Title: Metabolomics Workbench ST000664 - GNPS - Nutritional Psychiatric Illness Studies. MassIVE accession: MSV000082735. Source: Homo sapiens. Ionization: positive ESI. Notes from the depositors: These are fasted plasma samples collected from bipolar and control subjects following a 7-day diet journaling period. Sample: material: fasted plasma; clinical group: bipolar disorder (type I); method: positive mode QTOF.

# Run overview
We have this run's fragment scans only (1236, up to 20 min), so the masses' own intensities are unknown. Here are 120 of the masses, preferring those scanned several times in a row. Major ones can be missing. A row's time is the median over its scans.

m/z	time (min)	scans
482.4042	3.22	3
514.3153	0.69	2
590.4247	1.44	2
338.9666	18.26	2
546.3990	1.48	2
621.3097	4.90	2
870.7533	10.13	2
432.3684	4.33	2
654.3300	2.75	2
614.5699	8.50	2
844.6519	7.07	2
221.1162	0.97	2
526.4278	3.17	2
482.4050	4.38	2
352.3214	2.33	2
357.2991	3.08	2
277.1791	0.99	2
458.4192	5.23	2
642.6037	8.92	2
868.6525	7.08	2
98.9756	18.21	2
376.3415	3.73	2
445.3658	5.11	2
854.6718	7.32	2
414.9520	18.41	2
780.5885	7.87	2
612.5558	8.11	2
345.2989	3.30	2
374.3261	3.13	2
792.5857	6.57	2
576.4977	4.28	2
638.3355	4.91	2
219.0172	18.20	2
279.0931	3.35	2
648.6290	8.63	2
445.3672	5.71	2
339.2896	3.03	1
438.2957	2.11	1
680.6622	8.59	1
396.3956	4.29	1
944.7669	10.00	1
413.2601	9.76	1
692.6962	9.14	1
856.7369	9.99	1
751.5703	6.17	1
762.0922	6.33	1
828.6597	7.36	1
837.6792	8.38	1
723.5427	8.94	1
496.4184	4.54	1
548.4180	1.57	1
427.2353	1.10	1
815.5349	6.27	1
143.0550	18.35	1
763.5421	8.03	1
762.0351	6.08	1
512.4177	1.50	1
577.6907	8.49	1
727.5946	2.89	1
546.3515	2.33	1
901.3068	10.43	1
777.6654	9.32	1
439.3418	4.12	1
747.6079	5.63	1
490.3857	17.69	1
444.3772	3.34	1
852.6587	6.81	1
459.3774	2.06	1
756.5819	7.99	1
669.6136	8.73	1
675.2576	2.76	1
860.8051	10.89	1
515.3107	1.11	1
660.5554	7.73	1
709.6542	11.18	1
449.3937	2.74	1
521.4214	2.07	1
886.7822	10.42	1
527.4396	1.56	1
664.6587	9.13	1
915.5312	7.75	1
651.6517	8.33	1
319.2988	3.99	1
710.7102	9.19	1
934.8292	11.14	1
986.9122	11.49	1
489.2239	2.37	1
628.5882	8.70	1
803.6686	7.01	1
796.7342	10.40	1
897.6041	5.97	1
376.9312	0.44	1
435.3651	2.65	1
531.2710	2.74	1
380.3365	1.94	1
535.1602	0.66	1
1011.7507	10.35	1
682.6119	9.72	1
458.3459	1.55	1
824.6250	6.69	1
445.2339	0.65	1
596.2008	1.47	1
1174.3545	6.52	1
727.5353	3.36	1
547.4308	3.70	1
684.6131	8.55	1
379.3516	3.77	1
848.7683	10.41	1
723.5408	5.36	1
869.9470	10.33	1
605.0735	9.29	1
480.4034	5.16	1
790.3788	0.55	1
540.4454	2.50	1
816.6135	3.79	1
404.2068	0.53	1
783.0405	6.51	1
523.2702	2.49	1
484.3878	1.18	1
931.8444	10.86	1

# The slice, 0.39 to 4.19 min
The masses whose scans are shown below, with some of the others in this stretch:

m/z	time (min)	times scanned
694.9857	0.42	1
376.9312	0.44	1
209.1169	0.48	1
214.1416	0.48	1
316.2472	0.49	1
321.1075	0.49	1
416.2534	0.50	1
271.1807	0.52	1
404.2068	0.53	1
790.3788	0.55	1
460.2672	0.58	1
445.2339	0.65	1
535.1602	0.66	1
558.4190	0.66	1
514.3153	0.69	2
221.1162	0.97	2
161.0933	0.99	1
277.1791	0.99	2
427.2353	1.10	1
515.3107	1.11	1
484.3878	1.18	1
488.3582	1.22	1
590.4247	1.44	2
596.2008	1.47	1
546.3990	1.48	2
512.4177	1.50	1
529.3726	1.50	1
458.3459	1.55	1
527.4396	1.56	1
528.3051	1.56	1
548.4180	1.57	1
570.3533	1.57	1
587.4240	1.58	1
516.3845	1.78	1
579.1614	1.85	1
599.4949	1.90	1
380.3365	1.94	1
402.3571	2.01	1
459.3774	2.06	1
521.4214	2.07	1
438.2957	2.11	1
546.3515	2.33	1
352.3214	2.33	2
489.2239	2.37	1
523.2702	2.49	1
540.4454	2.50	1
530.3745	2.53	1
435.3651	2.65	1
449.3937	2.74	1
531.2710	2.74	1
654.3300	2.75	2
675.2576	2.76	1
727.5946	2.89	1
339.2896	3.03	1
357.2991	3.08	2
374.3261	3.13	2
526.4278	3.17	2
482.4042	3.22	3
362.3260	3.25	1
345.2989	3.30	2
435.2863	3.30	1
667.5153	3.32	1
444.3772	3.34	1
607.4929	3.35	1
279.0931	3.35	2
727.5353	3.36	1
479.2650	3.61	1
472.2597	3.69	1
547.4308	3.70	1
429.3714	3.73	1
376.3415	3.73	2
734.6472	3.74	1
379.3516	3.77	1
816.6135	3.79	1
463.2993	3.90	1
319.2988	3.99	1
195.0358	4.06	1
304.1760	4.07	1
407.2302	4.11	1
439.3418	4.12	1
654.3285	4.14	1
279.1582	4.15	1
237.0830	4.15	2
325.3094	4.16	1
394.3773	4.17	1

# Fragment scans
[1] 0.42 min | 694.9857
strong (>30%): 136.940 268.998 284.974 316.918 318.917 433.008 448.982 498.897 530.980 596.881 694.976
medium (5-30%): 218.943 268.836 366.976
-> Likely inorganic or metal-containing ion. Confidence 0.80.

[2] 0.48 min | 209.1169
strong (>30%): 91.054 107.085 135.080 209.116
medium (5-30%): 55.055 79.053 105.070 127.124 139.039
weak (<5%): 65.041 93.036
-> Ion formula C12H17O3+; adduct and structure open. Confidence 1.00.
Annotated peaks: 55.055 C4H7+ | 79.053 C6H7+ | 91.054 C7H7+ | 105.070 C8H9+ | 107.085 C8H11+ | 135.080 C9H11O+ (C3H6O2 lost) | 139.039 C7H7O3+ (C5H10 lost) | 209.116 precursor

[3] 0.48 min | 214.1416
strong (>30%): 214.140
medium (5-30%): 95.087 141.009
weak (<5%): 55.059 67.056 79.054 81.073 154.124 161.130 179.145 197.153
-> Ion formula C9H21NNaO3+; adduct and structure open. Another ion of the same compound would help confirm this.

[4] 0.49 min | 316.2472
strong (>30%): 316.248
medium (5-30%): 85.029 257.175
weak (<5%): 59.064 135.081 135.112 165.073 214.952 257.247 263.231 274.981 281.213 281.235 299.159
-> Lipid: CAR 10:0 (C17H33NO4, [M+H]+).
Annotated peaks: 85.029 C4H5O2+ | 135.081 C9H11O+ | 257.175 C14H25O4+ (C3H9N lost) | 257.247 C16H33O2+ (CHNO2 lost) | 281.213 C17H29O3+ (H2O + NH3 lost) | 316.248 precursor

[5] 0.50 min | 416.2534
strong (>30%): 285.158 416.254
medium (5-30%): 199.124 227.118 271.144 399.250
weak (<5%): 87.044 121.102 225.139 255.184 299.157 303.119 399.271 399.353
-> By mass alone: 121.102 C9H13+, 87.044 C4H7O2+.

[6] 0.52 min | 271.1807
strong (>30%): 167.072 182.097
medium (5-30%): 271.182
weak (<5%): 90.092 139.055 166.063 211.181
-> [M+H]+, C17H22N2O, CN(C)CCOC(C)(c1ccccc1)c1ccccn1, Doxylamine [level 2].
Annotated peaks: 90.092 C4H12NO+ (*OCCN(C)C) | 139.055 C11H7+ | 167.072 C12H9N+• | 182.097 C13H12N+ (*C(C)(c1ccccc1)c1ccccn1) | 271.182 precursor

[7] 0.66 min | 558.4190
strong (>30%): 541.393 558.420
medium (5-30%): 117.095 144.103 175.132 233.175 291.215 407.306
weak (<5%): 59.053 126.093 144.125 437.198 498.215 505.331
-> Ion formula C27H60NO10+; adduct and structure open. Confidence 0.97.
Annotated peaks: 175.132 C9H19O3+ | 233.175 C12H25O4+ | 291.215 C15H31O5+ | 541.393 C27H57O10+ (NH3 lost) | 558.420 precursor

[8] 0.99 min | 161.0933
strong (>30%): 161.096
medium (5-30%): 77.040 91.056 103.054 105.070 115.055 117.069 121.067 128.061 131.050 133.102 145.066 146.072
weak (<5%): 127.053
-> By mass alone: 105.070 C8H9+, 103.054 C8H7+.

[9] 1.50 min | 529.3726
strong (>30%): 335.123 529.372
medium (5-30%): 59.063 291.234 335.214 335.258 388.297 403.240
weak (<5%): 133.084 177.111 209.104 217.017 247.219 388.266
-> Ion formula probably C29H53O8+. Another ion of the same compound would help confirm this.

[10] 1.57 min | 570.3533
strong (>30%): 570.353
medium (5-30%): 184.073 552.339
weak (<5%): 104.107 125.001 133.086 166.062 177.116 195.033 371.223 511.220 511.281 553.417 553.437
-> Ion formula C30H53NO7P+; adduct and structure open. Confidence 0.97. Class: Glycerophospholipids.
Annotated peaks: 104.107 C5H14NO+ | 166.062 C5H13NO3P+ | 184.073 C5H15NO4P+ | 371.223 C19H34NO4P+• | 511.281 C27H44O7P+ (C3H9N lost) | 570.353 precursor

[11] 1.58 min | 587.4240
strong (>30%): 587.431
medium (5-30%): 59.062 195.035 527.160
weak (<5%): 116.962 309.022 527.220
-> Ion formula probably C31H59N2O8+. Another ion of the same compound would help confirm this.

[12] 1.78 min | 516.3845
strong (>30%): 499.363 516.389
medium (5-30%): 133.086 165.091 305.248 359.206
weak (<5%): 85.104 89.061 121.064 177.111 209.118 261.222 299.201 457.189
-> Likely formula C28H50O7 ([M+NH4]+, ion C28H54NO7+). Confidence 0.96.
Ranked candidates for C28H50O7 [M+NH4]+: CCCCCCCCCCc1ccc(OCCOCCOCCOCCOCCOCCO)cc1 (0.19) | something else (0.81)
Annotated peaks: 121.064 C8H9O+ | 165.091 C10H13O2+ | 261.222 C18H29O+ | 359.206 C18H31O7+ | 499.363 C28H51O7+ (NH3 lost) | 516.389 precursor

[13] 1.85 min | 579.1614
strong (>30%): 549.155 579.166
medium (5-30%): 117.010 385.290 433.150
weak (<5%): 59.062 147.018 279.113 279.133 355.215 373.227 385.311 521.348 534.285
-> Ion formula probably C36H30NaO2P2+. Another ion of the same compound would help confirm this.

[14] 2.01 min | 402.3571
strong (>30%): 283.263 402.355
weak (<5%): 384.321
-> Ion formula C23H48NO4+; adduct and structure open. Confidence 0.94.
Annotated peaks: 283.263 C18H35O2+ | 402.355 precursor

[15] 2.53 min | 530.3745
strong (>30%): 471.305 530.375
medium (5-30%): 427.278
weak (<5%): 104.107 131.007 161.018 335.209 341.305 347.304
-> Precursor loses C3H9N to 471.305. By mass alone: 104.107 C5H14NO+.

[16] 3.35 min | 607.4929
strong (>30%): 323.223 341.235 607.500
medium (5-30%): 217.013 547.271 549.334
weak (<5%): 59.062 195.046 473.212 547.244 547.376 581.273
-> Candidate ion formulas, none certain: C37H67O6+, score 0.34.

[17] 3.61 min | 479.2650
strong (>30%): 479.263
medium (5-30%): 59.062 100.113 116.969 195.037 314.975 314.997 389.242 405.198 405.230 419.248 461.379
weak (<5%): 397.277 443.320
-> Precursor loses C2H4O2 to 419.248. By mass alone: 100.113 C6H14N+.

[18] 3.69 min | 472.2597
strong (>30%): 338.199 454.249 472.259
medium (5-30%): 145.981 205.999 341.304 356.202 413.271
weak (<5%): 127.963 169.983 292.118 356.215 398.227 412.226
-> Precursor loses H2O to 454.249. Candidate ion formulas, none certain: C24H39N3NaO3S+, score 0.09.

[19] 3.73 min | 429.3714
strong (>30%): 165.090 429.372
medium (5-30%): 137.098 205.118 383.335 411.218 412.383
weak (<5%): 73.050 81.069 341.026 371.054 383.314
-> Ion formula C29H49O2+; adduct and structure open. This scan alone may not settle the call.

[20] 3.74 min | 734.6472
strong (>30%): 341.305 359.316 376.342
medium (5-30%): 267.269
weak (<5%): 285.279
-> Ion formula probably C42H88NO8+. Another ion of the same compound would help confirm this. Confidence 0.70.
Annotated peaks: 267.269 C18H35O+ | 341.305 C21H41O3+ | 359.316 C21H43O4+ | 376.342 C21H46NO4+

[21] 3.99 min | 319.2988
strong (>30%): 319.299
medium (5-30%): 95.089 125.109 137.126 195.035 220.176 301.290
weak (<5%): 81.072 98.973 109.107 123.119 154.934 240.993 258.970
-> Ion formula probably C22H39O+. This scan alone may not settle the call.

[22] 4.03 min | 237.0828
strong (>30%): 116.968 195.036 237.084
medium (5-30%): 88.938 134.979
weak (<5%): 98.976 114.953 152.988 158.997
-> Likely inorganic or metal-containing ion. Confidence 0.93.

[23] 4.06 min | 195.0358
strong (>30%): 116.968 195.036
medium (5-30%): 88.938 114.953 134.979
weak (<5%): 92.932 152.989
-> Likely inorganic or metal-containing ion. Confidence 0.80.

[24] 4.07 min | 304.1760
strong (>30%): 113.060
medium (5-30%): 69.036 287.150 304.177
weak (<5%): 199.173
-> [M+NH4]+ of C14H22O6, probably C=C(C)C(=O)OCCOCCOCCOC(=O)C(=C)C. Confidence 0.79. Class: Carboxylic acids and derivatives.
Ranked candidates for C14H22O6 [M+NH4]+: C=C(C)C(=O)OCCOCCOCCOC(=O)C(=C)C (0.79) | something else (0.21)
Annotated peaks: 113.060 C6H9O2+ (*CCOC(=O)C(=C)C) | 287.150 C14H23O6+ (NH3 lost) | 304.177 precursor

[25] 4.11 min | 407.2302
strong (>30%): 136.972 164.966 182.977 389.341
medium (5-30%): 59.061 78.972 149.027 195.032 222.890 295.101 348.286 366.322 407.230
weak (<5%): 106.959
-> Likely formula C20H38O4S2 ([M+H]+, ion C20H39O4S2+). Confidence 0.85.
Ranked candidates for C20H38O4S2 [M+H]+: CCCCC(CC)COC(=O)CSSCC(=O)OCC(CC)CCCC (0.17) | CC(C)CCC(C)COC(=O)CSSCC(=O)OCC(C)CCC(C)C (0.04) | CCCCCCCCCCCCCCCCOC(=O)CSSCC(=O)O (in silico) (0.04) | CCCCC(CCC)OC(=O)CSSCC(=O)OC(CCC)CCCC (0.04) | something else (0.71)
Annotated peaks: 136.972 C3H5O2S2+ | 149.027 C5H9O3S+ | 182.977 C4H7O4S2+ | 295.101 C12H23O4S2+ | 407.230 precursor

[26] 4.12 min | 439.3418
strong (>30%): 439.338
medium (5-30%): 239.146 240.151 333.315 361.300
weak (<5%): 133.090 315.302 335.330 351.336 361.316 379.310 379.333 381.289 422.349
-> Unassigned.

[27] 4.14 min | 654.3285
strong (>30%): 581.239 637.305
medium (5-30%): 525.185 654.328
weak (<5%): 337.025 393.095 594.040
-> [M+NH4]+ of C33H50O8P2; best candidate, uncertain: CC(C)(C)c1ccc(OP2(=O)OCC3(CO2)COP(=O)(Oc2ccc(C(C)(C)C)cc2C(C)(C)C)OC3)c(C(C)(C)C)c1. Confidence 0.63.
Ranked candidates for C33H50O8P2 [M+NH4]+: CC(C)(C)c1ccc(OP2(=O)OCC3(CO2)COP(=O)(Oc2ccc(C(C)(C)C)cc2C(C)(C)C)OC3)c(C(C)(C)C)c1 (0.63) | something else (0.37)
Annotated peaks: 525.185 C25H35O8P2+ | 637.305 C33H51O8P2+ (NH3 lost) | 654.328 precursor

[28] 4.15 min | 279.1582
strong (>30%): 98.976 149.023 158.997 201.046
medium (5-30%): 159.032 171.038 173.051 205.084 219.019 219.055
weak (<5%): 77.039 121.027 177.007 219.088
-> Likely calcium adduct ion: CaC10H27N2O4+. Confidence 0.73.

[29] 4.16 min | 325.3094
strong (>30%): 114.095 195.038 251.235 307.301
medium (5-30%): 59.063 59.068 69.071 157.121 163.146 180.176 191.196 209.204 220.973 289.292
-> Ion formula probably C21H41O2+.

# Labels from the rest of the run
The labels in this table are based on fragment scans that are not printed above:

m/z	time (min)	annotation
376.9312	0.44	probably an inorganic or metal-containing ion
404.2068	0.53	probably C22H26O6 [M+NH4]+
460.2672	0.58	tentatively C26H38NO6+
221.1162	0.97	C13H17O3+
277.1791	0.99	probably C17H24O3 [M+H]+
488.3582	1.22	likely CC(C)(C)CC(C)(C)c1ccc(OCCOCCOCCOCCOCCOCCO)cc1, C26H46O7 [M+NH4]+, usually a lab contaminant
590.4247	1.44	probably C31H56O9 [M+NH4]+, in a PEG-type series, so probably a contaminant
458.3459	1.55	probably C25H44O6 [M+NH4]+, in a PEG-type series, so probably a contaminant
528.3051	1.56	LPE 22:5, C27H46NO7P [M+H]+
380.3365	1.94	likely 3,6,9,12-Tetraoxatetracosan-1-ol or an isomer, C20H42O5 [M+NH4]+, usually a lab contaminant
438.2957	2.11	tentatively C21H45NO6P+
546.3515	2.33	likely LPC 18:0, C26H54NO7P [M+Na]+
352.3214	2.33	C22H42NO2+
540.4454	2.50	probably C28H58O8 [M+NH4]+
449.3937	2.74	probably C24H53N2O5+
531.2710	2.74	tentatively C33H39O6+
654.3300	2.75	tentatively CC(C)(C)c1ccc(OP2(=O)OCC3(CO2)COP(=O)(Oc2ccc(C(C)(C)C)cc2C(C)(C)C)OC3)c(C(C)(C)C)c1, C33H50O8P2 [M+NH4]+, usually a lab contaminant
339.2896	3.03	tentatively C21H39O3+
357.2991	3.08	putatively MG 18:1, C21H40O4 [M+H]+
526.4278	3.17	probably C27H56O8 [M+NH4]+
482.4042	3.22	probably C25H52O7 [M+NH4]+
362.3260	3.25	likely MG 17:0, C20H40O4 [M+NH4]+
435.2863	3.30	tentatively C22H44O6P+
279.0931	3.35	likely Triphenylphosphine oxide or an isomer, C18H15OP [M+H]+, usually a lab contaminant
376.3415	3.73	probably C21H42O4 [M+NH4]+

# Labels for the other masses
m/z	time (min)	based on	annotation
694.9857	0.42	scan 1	probably an inorganic or metal-containing ion
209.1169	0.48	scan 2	C12H17O3+
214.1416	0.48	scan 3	probably C9H21NNaO3+
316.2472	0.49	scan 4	CAR 10:0, C17H33NO4 [M+H]+
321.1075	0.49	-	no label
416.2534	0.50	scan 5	no label
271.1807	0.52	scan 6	putatively Doxylamine, C17H22N2O [M+H]+
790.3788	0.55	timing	probably [2M+NH4]+ of the molecule that gives 404.2068 (C22H26O6)
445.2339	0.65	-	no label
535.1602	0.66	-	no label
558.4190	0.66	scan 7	C27H60NO10+
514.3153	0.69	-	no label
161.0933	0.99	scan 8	no label
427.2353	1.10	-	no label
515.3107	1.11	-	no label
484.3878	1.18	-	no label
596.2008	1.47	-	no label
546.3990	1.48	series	likely an ethoxylated polymer, one of a series with steps of C2H4O
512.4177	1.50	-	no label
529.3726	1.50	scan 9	tentatively C29H53O8+
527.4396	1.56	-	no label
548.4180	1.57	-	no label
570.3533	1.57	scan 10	C30H53NO7P+
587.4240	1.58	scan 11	tentatively C31H59N2O8+
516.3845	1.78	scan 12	probably C28H50O7 [M+NH4]+
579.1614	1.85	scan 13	tentatively C36H30NaO2P2+
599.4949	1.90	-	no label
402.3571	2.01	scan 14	C23H48NO4+
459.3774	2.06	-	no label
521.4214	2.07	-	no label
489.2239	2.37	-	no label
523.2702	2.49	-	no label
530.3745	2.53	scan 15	no label
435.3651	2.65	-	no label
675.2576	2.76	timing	probably [M+K]+ of the molecule that gives 654.3300 (C33H50O8P2), usually a lab contaminant
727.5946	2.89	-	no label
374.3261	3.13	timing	probably [M+NH4]+ of the molecule that gives 357.2991 (putatively MG 18:1)
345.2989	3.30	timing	probably [M+H]+ of the molecule that gives 362.3260 (likely MG 17:0)
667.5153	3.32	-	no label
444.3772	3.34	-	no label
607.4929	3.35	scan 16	no label
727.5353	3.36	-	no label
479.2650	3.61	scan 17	no label
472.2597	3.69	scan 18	no label
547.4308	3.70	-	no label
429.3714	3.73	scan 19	probably C29H49O2+
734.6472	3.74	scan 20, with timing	probably [2M+NH4]+ of the molecule that gives 376.3415 (C21H42O4)
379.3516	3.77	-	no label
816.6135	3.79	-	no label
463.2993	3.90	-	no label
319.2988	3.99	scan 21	tentatively C22H39O+
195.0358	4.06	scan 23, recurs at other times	probably an inorganic or metal-containing ion (perhaps background, or a peak's tail)
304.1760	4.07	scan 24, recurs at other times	likely C=C(C)C(=O)OCCOCCOCCOC(=O)C(=C)C, C14H22O6 [M+NH4]+, usually a lab contaminant (perhaps background, or a peak's tail)
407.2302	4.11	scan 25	probably C20H38O4S2 [M+H]+
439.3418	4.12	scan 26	no label
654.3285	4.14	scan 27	tentatively CC(C)(C)c1ccc(OP2(=O)OCC3(CO2)COP(=O)(Oc2ccc(C(C)(C)C)cc2C(C)(C)C)OC3)c(C(C)(C)C)c1, C33H50O8P2 [M+NH4]+, usually a lab contaminant
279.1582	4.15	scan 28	probably a calcium adduct ion
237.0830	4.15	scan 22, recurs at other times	probably an inorganic or metal-containing ion (perhaps background, or a peak's tail)
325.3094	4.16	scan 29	tentatively C21H41O2+
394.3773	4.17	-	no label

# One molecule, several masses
- At 0.53 min, 2 masses probably come from one molecule, C22H26O6: 404.2068 [M+NH4]+ and 790.3788 [2M+NH4]+.
- At 2.75 min, 2 masses probably come from one molecule, tentatively CC(C)(C)c1ccc(OP2(=O)OCC3(CO2)COP(=O)(Oc2ccc(C(C)(C)C)cc2C(C)(C)C)OC3)c(C(C)(C)C)c1 (C33H50O8P2), usually a lab contaminant: 654.3300 [M+NH4]+ and 675.2576 [M+K]+.
- At 3.08 min, 2 masses probably come from one molecule, putatively MG 18:1 (C21H40O4): 357.2991 [M+H]+ and 374.3261 [M+NH4]+.
- At 3.25 min, 2 masses probably come from one molecule, likely MG 17:0 (C20H40O4): 362.3260 [M+NH4]+ and 345.2989 [M+H]+.
- At 3.73 min, 2 masses probably come from one molecule, C21H42O4: 376.3415 [M+NH4]+ and 734.6472 [2M+NH4]+.